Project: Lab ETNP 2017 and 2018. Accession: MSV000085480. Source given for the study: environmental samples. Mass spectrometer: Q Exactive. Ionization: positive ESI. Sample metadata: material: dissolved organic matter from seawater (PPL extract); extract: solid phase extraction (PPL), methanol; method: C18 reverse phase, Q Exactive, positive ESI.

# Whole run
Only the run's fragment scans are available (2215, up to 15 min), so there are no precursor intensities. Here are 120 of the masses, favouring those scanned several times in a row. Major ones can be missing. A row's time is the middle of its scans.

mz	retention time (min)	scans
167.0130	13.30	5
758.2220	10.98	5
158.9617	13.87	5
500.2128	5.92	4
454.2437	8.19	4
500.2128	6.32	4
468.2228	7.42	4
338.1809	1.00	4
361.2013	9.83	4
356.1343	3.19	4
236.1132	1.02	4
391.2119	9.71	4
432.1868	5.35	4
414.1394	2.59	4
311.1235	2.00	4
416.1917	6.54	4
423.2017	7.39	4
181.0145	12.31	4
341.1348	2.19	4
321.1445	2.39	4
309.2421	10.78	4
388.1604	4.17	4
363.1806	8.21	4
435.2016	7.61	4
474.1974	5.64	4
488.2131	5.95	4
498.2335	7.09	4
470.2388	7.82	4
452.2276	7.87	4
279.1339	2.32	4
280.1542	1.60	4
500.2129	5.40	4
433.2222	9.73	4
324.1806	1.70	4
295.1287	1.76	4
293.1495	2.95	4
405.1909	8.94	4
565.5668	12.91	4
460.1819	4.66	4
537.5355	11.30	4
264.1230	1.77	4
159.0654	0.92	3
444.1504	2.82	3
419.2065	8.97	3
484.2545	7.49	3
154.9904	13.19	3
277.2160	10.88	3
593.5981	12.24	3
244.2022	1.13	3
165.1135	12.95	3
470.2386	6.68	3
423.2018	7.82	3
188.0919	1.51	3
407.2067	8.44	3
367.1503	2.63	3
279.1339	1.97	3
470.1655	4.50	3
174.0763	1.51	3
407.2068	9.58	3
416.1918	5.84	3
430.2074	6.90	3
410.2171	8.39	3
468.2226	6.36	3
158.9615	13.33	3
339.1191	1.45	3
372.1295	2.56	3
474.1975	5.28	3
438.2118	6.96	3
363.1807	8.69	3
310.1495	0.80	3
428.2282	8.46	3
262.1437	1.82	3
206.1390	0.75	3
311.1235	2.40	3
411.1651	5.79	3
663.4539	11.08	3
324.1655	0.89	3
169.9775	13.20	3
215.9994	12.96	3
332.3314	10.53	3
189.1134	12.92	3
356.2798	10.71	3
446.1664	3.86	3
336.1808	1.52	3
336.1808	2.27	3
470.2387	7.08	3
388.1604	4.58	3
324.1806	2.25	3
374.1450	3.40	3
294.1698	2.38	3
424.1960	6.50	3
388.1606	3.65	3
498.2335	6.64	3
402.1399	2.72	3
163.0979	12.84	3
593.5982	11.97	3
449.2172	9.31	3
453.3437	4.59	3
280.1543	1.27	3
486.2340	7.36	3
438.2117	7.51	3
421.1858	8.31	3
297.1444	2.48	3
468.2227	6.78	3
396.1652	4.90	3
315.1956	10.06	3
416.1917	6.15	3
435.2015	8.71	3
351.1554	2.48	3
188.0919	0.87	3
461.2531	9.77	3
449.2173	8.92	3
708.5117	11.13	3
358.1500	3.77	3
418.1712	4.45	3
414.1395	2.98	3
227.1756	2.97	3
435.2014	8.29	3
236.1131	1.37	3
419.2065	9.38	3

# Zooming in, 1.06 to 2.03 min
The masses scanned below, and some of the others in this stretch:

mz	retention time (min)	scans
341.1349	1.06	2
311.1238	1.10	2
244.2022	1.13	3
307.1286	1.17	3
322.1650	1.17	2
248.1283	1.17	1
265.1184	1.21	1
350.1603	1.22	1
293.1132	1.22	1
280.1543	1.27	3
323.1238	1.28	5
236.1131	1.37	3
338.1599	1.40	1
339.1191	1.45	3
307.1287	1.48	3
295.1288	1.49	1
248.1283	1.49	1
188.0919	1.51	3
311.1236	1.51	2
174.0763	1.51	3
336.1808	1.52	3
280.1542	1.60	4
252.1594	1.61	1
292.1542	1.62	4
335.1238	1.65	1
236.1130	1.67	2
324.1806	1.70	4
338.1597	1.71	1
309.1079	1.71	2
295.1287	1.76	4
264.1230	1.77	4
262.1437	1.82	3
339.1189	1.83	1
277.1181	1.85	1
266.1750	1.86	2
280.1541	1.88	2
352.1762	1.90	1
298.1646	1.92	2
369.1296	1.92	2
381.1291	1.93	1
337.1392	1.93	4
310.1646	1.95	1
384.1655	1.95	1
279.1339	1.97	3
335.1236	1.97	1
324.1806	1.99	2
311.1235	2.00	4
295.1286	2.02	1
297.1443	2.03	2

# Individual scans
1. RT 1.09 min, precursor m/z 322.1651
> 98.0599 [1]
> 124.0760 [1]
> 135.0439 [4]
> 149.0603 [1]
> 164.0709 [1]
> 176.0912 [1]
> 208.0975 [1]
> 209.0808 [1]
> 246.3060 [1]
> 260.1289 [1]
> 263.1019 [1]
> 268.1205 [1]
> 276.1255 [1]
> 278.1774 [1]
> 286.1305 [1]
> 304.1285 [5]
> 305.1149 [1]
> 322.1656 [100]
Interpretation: Tentative composition C17H24NO5+.
Assigned peaks: m/z 322.1656 C17H24NO5+ precursor; m/z 260.1289 C15H18NO3+ (loss of C2H6O2); m/z 209.0808 C11H13O4+ (loss of C6H11NO); m/z 208.0975 C11H14NO3+ (loss of C6H10O2); m/z 176.0912 C7H14NO4+ (loss of C10H10O); m/z 164.0709 C9H10NO2+ (loss of C8H14O3); m/z 149.0603 C9H9O2+ (loss of C8H15NO3); m/z 135.0439 C8H7O2+ (loss of C9H17NO3); m/z 124.0760 C7H10NO+ (loss of C10H14O4); m/z 98.0599 C5H8NO+

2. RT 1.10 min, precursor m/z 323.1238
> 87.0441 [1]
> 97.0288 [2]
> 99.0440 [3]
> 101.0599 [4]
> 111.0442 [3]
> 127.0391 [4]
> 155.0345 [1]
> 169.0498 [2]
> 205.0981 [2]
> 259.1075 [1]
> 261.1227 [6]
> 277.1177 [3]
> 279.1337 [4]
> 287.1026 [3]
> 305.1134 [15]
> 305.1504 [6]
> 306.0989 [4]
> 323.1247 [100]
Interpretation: The ion is C15H19N2O6+. This scan alone may not settle the call.
Ranked candidates: O=C(O)C1=NC(C(=O)O)CC(C=CN2CCCCC2C(=O)O)=C1 as [M+H]+ (in silico), p=0.15; CC1(C(=O)O)CC(=CC=[N+]2CCCC2C(=O)O)C=C(C(=O)O)N1 as [M]+, p=0.03; something else, p=0.82
Assigned peaks: m/z 323.1247 C15H19N2O6+ precursor; m/z 305.1134 C15H17N2O5+ (loss of H2O); m/z 287.1026 C15H15N2O4+ (loss of 2 H2O); m/z 279.1337 C14H19N2O4+ (loss of CO2); m/z 277.1177 C14H17N2O4+ (loss of CH2O2); m/z 261.1227 C14H17N2O3+ (loss of CH2O3); m/z 259.1075 C14H15N2O3+ (loss of CH2O2 + H2O); m/z 205.0981 C11H13N2O2+ (loss of C4H6O4); m/z 169.0498 C8H9O4+ (loss of C7H10N2O2); m/z 155.0345 C7H7O4+ (loss of C8H12N2O2); m/z 127.0391 C6H7O3+ (loss of C9H12N2O3); m/z 111.0442 C6H7O2+; m/z 101.0599 C5H9O2+; m/z 99.0440 C5H7O2+; m/z 97.0288 C5H5O2+; m/z 87.0441 C4H7O2+

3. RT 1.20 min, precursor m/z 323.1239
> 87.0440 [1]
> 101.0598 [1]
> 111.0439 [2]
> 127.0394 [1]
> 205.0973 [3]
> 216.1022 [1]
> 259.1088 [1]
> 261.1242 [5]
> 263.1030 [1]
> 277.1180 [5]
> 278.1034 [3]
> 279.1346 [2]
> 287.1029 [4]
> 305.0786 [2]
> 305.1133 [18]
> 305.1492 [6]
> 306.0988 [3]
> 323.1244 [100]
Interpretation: The ion is C15H19N2O6+.
Assigned peaks: m/z 323.1244 C15H19N2O6+ precursor; m/z 305.1133 C15H17N2O5+ (loss of H2O); m/z 287.1029 C15H15N2O4+ (loss of 2 H2O); m/z 279.1346 C14H19N2O4+ (loss of CO2); m/z 278.1034 C14H16NO5+ (loss of CH3NO); m/z 277.1180 C14H17N2O4+ (loss of CH2O2); m/z 263.1030 C13H15N2O4+ (loss of C2H4O2); m/z 261.1242 C14H17N2O3+ (loss of CH2O3); m/z 259.1088 C14H15N2O3+ (loss of CH2O2 + H2O); m/z 216.1022 C13H14NO2+ (loss of C2H5NO4); m/z 205.0973 C11H13N2O2+ (loss of C4H6O4); m/z 127.0394 C6H7O3+ (loss of C9H12N2O3); m/z 111.0439 C6H7O2+; m/z 101.0598 C5H9O2+; m/z 87.0440 C4H7O2+

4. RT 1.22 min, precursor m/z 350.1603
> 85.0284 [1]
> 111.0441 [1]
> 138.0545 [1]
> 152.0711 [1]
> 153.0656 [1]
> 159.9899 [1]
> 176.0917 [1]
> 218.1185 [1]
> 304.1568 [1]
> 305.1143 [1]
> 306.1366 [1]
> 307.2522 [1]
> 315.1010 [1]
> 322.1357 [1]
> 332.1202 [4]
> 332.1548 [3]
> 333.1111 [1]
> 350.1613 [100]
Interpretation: Precursor loses C5H8O4 to 218.1185. Fragments with one fitting formula: 152.0711 C8H10NO2+, 111.0441 C6H7O2+, 85.0284 C4H5O2+. No confident formula. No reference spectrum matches.

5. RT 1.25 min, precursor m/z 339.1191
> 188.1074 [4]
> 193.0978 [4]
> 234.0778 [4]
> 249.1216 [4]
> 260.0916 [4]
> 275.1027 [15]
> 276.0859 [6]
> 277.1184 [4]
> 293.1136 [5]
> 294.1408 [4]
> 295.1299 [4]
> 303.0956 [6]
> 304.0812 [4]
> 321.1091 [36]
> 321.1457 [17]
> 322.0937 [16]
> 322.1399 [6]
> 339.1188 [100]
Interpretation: C15H19N2O7+; most likely C15H18N2O7 as [M+H]+. No structure assigned.
Assigned peaks: m/z 339.1188 C15H19N2O7+ precursor; m/z 322.0937 C15H16NO7+ (loss of NH3); m/z 321.1091 C15H17N2O6+ (loss of H2O); m/z 304.0812 C15H14NO6+ (loss of H2O + NH3); m/z 295.1299 C14H19N2O5+ (loss of CO2); m/z 293.1136 C14H17N2O5+ (loss of CH2O2); m/z 277.1184 C14H17N2O4+ (loss of CH2O3); m/z 276.0859 C14H14NO5+ (loss of CH5NO2); m/z 275.1027 C14H15N2O4+ (loss of CH2O2 + H2O); m/z 260.0916 C14H14NO4+ (loss of CH5NO3); m/z 193.0978 C10H13N2O2+ (loss of C5H6O5); m/z 188.1074 C12H14NO+ (loss of C3H5NO6)

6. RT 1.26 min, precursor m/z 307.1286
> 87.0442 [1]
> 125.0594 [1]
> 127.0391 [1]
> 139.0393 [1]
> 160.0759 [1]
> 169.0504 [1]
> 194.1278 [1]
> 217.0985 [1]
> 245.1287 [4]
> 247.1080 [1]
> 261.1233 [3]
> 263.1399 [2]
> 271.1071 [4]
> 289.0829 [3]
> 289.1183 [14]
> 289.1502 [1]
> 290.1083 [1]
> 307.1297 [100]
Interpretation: The ion is C15H19N2O5+.
Assigned peaks: m/z 307.1297 C15H19N2O5+ precursor; m/z 289.1183 C15H17N2O4+ (loss of H2O); m/z 271.1071 C15H15N2O3+ (loss of 2 H2O); m/z 263.1399 C14H19N2O3+ (loss of CO2); m/z 261.1233 C14H17N2O3+ (loss of CH2O2); m/z 247.1080 C13H15N2O3+ (loss of C2H4O2); m/z 245.1287 C14H17N2O2+ (loss of CH2O3); m/z 169.0504 C8H9O4+ (loss of C7H10N2O); m/z 160.0759 C10H10NO+ (loss of C5H9NO4); m/z 139.0393 C7H7O3+ (loss of C8H12N2O2); m/z 127.0391 C6H7O3+ (loss of C9H12N2O2); m/z 125.0594 C7H9O2+ (loss of C8H10N2O3); m/z 87.0442 C4H7O2+

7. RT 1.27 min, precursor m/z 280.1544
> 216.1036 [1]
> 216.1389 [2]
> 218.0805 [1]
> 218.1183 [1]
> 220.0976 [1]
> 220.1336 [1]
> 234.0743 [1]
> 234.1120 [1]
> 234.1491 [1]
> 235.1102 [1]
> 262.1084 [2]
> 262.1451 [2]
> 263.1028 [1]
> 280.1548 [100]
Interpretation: The ion is C15H22NO4+.
Assigned peaks: m/z 280.1548 C15H22NO4+ precursor; m/z 234.1491 C14H20NO2+ (loss of CH2O2); m/z 234.1120 C13H16NO3+ (loss of C2H6O); m/z 220.1336 C13H18NO2+ (loss of C2H4O2); m/z 220.0976 C12H14NO3+ (loss of C3H8O); m/z 218.1183 C13H16NO2+ (loss of C2H6O2); m/z 218.0805 C12H12NO3+; m/z 216.1389 C14H18NO+ (loss of CH2O2 + H2O)

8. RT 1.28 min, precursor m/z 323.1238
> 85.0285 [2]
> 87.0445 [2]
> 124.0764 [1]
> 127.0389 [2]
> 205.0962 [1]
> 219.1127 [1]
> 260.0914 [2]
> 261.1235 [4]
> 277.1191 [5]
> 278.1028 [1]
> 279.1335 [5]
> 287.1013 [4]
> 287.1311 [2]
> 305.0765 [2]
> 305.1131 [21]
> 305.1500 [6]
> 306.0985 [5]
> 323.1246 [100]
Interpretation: The ion is C15H19N2O6+.
Assigned peaks: m/z 323.1246 C15H19N2O6+ precursor; m/z 306.0985 C15H16NO6+ (loss of NH3); m/z 305.1131 C15H17N2O5+ (loss of H2O); m/z 279.1335 C14H19N2O4+ (loss of CO2); m/z 278.1028 C14H16NO5+ (loss of CH3NO); m/z 277.1191 C14H17N2O4+ (loss of CH2O2); m/z 261.1235 C14H17N2O3+ (loss of CH2O3); m/z 260.0914 C14H14NO4+ (loss of CH5NO2); m/z 219.1127 C12H15N2O2+ (loss of C3H4O4); m/z 127.0389 C6H7O3+ (loss of C9H12N2O3); m/z 124.0764 C7H10NO+ (loss of C8H9NO5); m/z 87.0445 C4H7O2+; m/z 85.0285 C4H5O2+

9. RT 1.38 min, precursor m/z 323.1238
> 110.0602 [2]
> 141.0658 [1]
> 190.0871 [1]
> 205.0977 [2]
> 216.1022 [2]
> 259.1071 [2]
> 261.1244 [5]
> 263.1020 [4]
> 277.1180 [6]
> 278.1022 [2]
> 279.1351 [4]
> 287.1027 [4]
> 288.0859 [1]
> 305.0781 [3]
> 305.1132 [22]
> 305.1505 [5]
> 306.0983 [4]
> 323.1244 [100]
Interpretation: The ion is C15H19N2O6+.
Assigned peaks: m/z 323.1244 C15H19N2O6+ precursor; m/z 306.0983 C15H16NO6+ (loss of NH3); m/z 305.1132 C15H17N2O5+ (loss of H2O); m/z 288.0859 C15H14NO5+ (loss of H2O + NH3); m/z 287.1027 C15H15N2O4+ (loss of 2 H2O); m/z 279.1351 C14H19N2O4+ (loss of CO2); m/z 278.1022 C14H16NO5+ (loss of CH3NO); m/z 277.1180 C14H17N2O4+ (loss of CH2O2); m/z 263.1020 C13H15N2O4+ (loss of C2H4O2); m/z 261.1244 C14H17N2O3+ (loss of CH2O3); m/z 259.1071 C14H15N2O3+ (loss of CH2O2 + H2O); m/z 216.1022 C13H14NO2+ (loss of C2H5NO4); m/z 205.0977 C11H13N2O2+ (loss of C4H6O4); m/z 190.0871 C11H12NO2+ (loss of C4H7NO4); m/z 141.0658 C6H9N2O2+ (loss of C9H10O4); m/z 110.0602 C6H8NO+

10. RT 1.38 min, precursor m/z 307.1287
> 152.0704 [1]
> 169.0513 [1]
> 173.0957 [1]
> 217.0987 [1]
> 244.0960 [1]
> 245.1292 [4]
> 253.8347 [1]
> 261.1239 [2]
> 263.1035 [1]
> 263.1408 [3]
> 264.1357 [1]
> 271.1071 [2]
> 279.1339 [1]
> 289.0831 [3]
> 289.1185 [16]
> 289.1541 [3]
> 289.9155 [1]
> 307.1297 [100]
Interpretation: The ion is C15H19N2O5+.
Assigned peaks: m/z 307.1297 C15H19N2O5+ precursor; m/z 289.1185 C15H17N2O4+ (loss of H2O); m/z 279.1339 C14H19N2O4+ (loss of CO); m/z 271.1071 C15H15N2O3+ (loss of 2 H2O); m/z 263.1035 C13H15N2O4+ (loss of C2H4O); m/z 261.1239 C14H17N2O3+ (loss of CH2O2); m/z 245.1292 C14H17N2O2+ (loss of CH2O3); m/z 244.0960 C14H14NO3+ (loss of CH5NO2); m/z 173.0957 C12H13O+ (loss of C3H6N2O4); m/z 152.0704 C8H10NO2+ (loss of C7H9NO3)

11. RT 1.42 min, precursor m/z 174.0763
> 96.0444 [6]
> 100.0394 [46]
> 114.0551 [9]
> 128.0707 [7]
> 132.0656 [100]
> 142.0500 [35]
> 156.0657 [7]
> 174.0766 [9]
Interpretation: C7H12NO4+; most likely C7H11NO4 as [M+H]+. No structure assigned.
Assigned peaks: m/z 174.0766 C7H12NO4+ precursor; m/z 156.0657 C7H10NO3+ (loss of H2O); m/z 142.0500 C6H8NO3+ (loss of CH4O); m/z 132.0656 C5H10NO3+ (loss of C2H2O); m/z 128.0707 C6H10NO2+ (loss of CH2O2); m/z 114.0551 C5H8NO2+ (loss of C2H4O2); m/z 100.0394 C4H6NO2+ (loss of C3H6O2); m/z 96.0444 C5H6NO+ (loss of C2H6O3)

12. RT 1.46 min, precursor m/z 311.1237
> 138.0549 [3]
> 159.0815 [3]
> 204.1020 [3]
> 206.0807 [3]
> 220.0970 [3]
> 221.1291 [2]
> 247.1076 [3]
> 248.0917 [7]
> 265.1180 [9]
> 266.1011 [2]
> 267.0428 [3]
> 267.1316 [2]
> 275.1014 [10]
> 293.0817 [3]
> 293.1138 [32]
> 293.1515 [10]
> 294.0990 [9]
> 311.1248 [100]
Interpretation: C14H19N2O6+; most likely C14H18N2O6 as [M+H]+. No structure assigned.
Assigned peaks: m/z 311.1248 C14H19N2O6+ precursor; m/z 293.1138 C14H17N2O5+ (loss of H2O); m/z 265.1180 C13H17N2O4+ (loss of CH2O2); m/z 248.0917 C13H14NO4+ (loss of CH5NO2); m/z 247.1076 C13H15N2O3+ (loss of CH2O2 + H2O); m/z 221.1291 C12H17N2O2+ (loss of C2H2O4); m/z 220.0970 C12H14NO3+ (loss of C2H5NO3); m/z 206.0807 C11H12NO3+ (loss of C3H7NO3); m/z 204.1020 C12H14NO2+ (loss of C2H5NO4); m/z 159.0815 C11H11O+ (loss of C3H8N2O5); m/z 138.0549 C7H8NO2+ (loss of C7H11NO4)

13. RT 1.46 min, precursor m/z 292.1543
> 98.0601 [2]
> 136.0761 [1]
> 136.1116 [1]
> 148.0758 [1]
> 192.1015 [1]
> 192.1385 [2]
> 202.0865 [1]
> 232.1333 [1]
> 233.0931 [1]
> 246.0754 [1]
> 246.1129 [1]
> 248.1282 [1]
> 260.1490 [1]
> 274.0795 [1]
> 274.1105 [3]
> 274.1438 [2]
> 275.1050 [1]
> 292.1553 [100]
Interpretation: C16H22NO4+; most likely C16H21NO4 as [M+H]+. No structure assigned.
Assigned peaks: m/z 292.1553 C16H22NO4+ precursor; m/z 274.1438 C16H20NO3+ (loss of H2O); m/z 248.1282 C14H18NO3+ (loss of C2H4O); m/z 246.1129 C14H16NO3+ (loss of C2H6O); m/z 232.1333 C14H18NO2+ (loss of C2H4O2); m/z 202.0865 C12H12NO2+ (loss of C4H10O2); m/z 192.1385 C12H18NO+ (loss of C4H4O3); m/z 192.1015 C11H14NO2+ (loss of C5H8O2); m/z 148.0758 C9H10NO+ (loss of C7H12O3); m/z 136.1116 C9H14N+ (loss of C7H8O4); m/z 136.0761 C8H10NO+ (loss of C8H12O3); m/z 98.0601 C5H8NO+ (loss of C11H14O3)

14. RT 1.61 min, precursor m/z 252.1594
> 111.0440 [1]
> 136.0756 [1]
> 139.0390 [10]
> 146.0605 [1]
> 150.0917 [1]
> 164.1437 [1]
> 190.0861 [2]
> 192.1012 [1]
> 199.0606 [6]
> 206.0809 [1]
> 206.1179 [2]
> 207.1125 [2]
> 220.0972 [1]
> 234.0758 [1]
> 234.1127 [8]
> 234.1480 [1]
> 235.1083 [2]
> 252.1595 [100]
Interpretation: Tentative composition C14H22NO3+.

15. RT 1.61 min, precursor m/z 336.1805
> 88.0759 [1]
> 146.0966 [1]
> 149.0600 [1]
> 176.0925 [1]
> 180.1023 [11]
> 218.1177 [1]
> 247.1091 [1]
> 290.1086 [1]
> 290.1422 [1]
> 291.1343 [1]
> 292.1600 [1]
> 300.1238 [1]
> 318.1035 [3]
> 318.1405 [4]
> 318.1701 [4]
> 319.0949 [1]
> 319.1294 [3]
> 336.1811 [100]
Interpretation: Tentative composition C18H26NO5+. This scan alone may not settle the call.
Assigned peaks: m/z 336.1811 C18H26NO5+ precursor; m/z 318.1701 C18H24NO4+ (loss of H2O); m/z 218.1177 C13H16NO2+ (loss of C5H10O3); m/z 180.1023 C10H14NO2+ (loss of C8H12O3); m/z 176.0925 C7H14NO4+ (loss of C11H12O); m/z 149.0600 C9H9O2+ (loss of C9H17NO3); m/z 146.0966 C10H12N+ (loss of C8H14O5); m/z 88.0759 C4H10NO+

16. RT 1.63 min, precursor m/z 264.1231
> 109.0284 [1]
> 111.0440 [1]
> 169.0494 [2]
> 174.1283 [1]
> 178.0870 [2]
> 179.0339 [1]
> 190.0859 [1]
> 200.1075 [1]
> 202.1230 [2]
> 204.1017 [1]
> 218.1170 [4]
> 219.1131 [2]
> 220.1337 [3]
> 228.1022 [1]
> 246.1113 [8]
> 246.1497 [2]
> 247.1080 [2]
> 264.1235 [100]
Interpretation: The ion is C14H18NO4+.
Assigned peaks: m/z 264.1235 C14H18NO4+ precursor; m/z 228.1022 C14H14NO2+ (loss of 2 H2O); m/z 220.1337 C13H18NO2+ (loss of CO2); m/z 218.1170 C13H16NO2+ (loss of CH2O2); m/z 204.1017 C12H14NO2+ (loss of C2H4O2); m/z 202.1230 C13H16NO+ (loss of CH2O3); m/z 200.1075 C13H14NO+ (loss of CH2O2 + H2O); m/z 190.0859 C11H12NO2+ (loss of C3H6O2); m/z 179.0339 C9H7O4+ (loss of C5H11N); m/z 178.0870 C10H12NO2+ (loss of C4H6O2); m/z 174.1283 C12H16N+ (loss of C2H2O4); m/z 169.0494 C8H9O4+ (loss of C6H9N); m/z 111.0440 C6H7O2+ (loss of C8H11NO2); m/z 109.0284 C6H5O2+ (loss of C8H13NO2)

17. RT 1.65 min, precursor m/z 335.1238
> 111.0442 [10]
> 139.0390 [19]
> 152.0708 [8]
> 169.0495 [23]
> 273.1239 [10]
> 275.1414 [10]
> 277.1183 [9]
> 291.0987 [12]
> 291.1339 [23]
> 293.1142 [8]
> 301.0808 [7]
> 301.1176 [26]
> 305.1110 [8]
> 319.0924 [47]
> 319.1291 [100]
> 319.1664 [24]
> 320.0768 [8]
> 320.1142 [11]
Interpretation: Tentative composition C16H19N2O6+. This scan alone may not settle the call.

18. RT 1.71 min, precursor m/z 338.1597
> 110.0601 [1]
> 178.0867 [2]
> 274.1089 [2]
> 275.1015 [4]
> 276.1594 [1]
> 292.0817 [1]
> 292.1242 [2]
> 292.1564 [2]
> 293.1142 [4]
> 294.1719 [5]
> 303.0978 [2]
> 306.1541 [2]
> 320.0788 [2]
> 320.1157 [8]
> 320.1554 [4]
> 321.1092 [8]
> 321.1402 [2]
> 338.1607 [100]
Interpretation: Fragments with one fitting formula: 110.0601 C6H8NO+. No confident formula. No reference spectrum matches.

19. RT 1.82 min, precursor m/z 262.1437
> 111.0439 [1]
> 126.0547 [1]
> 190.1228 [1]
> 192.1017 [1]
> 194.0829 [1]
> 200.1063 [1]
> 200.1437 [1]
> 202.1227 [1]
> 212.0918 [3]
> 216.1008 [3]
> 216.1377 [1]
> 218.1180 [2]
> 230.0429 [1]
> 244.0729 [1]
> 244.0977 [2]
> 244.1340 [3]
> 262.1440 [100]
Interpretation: The ion is C15H20NO3+.
Assigned peaks: m/z 262.1440 C15H20NO3+ precursor; m/z 244.1340 C15H18NO2+ (loss of H2O); m/z 218.1180 C13H16NO2+ (loss of C2H4O); m/z 216.1377 C14H18NO+ (loss of CH2O2); m/z 202.1227 C13H16NO+ (loss of C2H4O2); m/z 200.1437 C14H18N+ (loss of CH2O3); m/z 200.1063 C13H14NO+ (loss of C2H6O2); m/z 192.1017 C11H14NO2+ (loss of C4H6O); m/z 190.1228 C12H16NO+ (loss of C3H4O2); m/z 126.0547 C6H8NO2+ (loss of C9H12O); m/z 111.0439 C6H7O2+ (loss of C9H13NO)

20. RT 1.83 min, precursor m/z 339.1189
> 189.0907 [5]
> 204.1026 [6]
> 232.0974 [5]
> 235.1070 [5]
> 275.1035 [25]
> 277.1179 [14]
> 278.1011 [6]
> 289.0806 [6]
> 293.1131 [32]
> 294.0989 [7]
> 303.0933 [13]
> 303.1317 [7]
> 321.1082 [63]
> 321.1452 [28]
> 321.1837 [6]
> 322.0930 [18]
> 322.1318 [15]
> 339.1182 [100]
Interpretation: C15H19N2O7+; most likely C15H18N2O7 as [M+H]+. No structure assigned.
Assigned peaks: m/z 339.1182 C15H19N2O7+ precursor; m/z 322.0930 C15H16NO7+ (loss of NH3); m/z 321.1082 C15H17N2O6+ (loss of H2O); m/z 293.1131 C14H17N2O5+ (loss of CH2O2); m/z 277.1179 C14H17N2O4+ (loss of CH2O3); m/z 275.1035 C14H15N2O4+ (loss of CH2O2 + H2O); m/z 235.1070 C12H15N2O3+ (loss of C3H4O4); m/z 232.0974 C13H14NO3+ (loss of C2H5NO4); m/z 204.1026 C12H14NO2+ (loss of C3H5NO5); m/z 189.0907 C12H13O2+ (loss of C3H6N2O5)

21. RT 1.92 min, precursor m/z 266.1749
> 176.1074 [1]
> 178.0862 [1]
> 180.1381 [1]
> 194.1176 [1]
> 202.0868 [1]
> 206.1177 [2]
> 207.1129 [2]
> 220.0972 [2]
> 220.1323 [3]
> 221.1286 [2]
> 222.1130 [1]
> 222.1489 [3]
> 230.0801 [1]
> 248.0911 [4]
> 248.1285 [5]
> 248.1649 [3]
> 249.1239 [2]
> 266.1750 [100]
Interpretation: Tentative composition C15H24NO3+.

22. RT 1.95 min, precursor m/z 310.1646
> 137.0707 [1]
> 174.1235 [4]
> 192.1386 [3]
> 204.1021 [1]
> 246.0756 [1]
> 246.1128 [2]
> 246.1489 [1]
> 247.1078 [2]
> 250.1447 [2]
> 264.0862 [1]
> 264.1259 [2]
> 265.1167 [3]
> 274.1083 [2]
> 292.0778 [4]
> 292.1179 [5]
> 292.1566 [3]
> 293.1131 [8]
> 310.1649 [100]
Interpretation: Tentative composition C16H24NO5+.

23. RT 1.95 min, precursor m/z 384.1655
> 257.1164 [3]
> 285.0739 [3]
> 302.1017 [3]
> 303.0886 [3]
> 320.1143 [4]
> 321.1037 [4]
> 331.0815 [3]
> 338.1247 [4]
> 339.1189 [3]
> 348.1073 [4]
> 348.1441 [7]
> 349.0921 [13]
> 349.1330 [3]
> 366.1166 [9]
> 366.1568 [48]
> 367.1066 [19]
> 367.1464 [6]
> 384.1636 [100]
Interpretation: Precursor loses 2 H2O to 348.1441. No confident formula. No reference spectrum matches.

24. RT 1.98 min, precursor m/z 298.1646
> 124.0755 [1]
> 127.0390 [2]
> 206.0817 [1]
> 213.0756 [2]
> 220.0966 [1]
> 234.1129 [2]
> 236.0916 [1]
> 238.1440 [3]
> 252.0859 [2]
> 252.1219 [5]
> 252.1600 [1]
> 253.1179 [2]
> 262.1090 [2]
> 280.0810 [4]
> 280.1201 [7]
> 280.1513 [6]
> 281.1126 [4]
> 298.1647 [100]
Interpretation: Tentative composition C15H24NO5+. This scan alone may not settle the call.

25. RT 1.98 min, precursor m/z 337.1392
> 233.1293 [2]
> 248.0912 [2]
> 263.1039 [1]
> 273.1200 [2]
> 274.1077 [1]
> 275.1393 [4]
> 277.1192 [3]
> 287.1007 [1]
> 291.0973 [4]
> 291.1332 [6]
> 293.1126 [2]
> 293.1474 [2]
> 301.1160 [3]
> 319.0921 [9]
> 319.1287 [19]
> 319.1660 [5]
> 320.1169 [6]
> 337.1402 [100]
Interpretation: Tentative composition C16H21N2O6+.
Assigned peaks: m/z 337.1402 C16H21N2O6+ precursor; m/z 319.1287 C16H19N2O5+ (loss of H2O); m/z 293.1126 C14H17N2O5+ (loss of C2H4O); m/z 291.1332 C15H19N2O4+ (loss of CH2O2); m/z 291.0973 C14H15N2O5+ (loss of C2H6O); m/z 277.1192 C14H17N2O4+ (loss of C2H4O2); m/z 275.1393 C15H19N2O3+ (loss of CH2O3); m/z 274.1077 C15H16NO4+ (loss of CH5NO2); m/z 263.1039 C13H15N2O4+ (loss of C3H6O2); m/z 248.0912 C13H14NO4+ (loss of C3H7NO2); m/z 233.1293 C13H17N2O2+ (loss of C3H4O4)

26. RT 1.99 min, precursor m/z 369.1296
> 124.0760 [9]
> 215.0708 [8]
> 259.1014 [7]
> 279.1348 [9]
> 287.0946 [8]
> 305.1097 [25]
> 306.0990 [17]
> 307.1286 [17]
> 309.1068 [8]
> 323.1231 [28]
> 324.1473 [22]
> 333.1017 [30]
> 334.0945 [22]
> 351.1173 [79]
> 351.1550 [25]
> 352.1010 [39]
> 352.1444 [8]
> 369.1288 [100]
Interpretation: The ion is C16H21N2O8+. This scan alone may not settle the call.
Assigned peaks: m/z 369.1288 C16H21N2O8+ precursor; m/z 351.1173 C16H19N2O7+ (loss of H2O); m/z 323.1231 C15H19N2O6+ (loss of CH2O2); m/z 309.1068 C14H17N2O6+ (loss of C2H4O2); m/z 307.1286 C15H19N2O5+ (loss of CH2O3); m/z 305.1097 C12H19NO8+•; m/z 279.1348 C14H19N2O4+ (loss of C2H2O4); m/z 215.0708 C13H11O3+ (loss of C3H10N2O5); m/z 124.0760 C7H10NO+

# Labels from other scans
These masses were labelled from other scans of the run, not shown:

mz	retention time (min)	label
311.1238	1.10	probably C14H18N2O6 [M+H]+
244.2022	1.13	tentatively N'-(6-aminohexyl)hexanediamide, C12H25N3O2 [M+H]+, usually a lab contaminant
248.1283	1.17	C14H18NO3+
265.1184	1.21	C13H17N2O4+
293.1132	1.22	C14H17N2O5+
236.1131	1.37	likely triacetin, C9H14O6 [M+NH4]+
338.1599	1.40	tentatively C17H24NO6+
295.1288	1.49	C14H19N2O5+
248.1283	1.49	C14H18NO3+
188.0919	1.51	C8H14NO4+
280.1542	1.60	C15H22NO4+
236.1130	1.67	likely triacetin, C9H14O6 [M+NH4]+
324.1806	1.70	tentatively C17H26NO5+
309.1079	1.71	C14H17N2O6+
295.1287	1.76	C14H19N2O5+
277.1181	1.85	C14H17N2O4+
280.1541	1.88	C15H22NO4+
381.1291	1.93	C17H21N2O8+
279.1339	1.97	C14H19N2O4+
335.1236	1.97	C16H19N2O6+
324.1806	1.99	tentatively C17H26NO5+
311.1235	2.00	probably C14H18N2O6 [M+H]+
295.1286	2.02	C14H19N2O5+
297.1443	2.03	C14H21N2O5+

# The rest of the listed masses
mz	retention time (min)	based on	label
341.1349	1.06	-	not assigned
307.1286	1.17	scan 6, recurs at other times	C15H19N2O5+ (perhaps background, or a peak's tail)
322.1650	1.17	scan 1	tentatively C17H24NO5+
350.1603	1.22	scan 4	not assigned
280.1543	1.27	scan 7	C15H22NO4+
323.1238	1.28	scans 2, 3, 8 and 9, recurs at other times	probably C15H19N2O6+ (perhaps background, or a peak's tail)
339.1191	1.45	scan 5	probably C15H18N2O7 [M+H]+
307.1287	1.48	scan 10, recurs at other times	C15H19N2O5+ (perhaps background, or a peak's tail)
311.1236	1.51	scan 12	probably C14H18N2O6 [M+H]+
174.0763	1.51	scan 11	probably C7H11NO4 [M+H]+
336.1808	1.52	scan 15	tentatively C18H26NO5+
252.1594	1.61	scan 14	tentatively C14H22NO3+
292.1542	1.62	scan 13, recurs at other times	probably C16H21NO4 [M+H]+ (perhaps background, or a peak's tail)
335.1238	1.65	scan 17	tentatively C16H19N2O6+
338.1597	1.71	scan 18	not assigned
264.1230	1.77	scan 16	C14H18NO4+
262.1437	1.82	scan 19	C15H20NO3+
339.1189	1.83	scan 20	probably C15H18N2O7 [M+H]+
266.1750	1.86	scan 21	tentatively C15H24NO3+
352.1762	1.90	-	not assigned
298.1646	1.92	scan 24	tentatively C15H24NO5+
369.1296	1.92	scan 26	probably C16H21N2O8+
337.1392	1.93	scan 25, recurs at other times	tentatively C16H21N2O6+ (perhaps background, or a peak's tail)
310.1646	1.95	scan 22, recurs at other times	tentatively C16H24NO5+ (perhaps background, or a peak's tail)
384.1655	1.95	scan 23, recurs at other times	not assigned (perhaps background, or a peak's tail)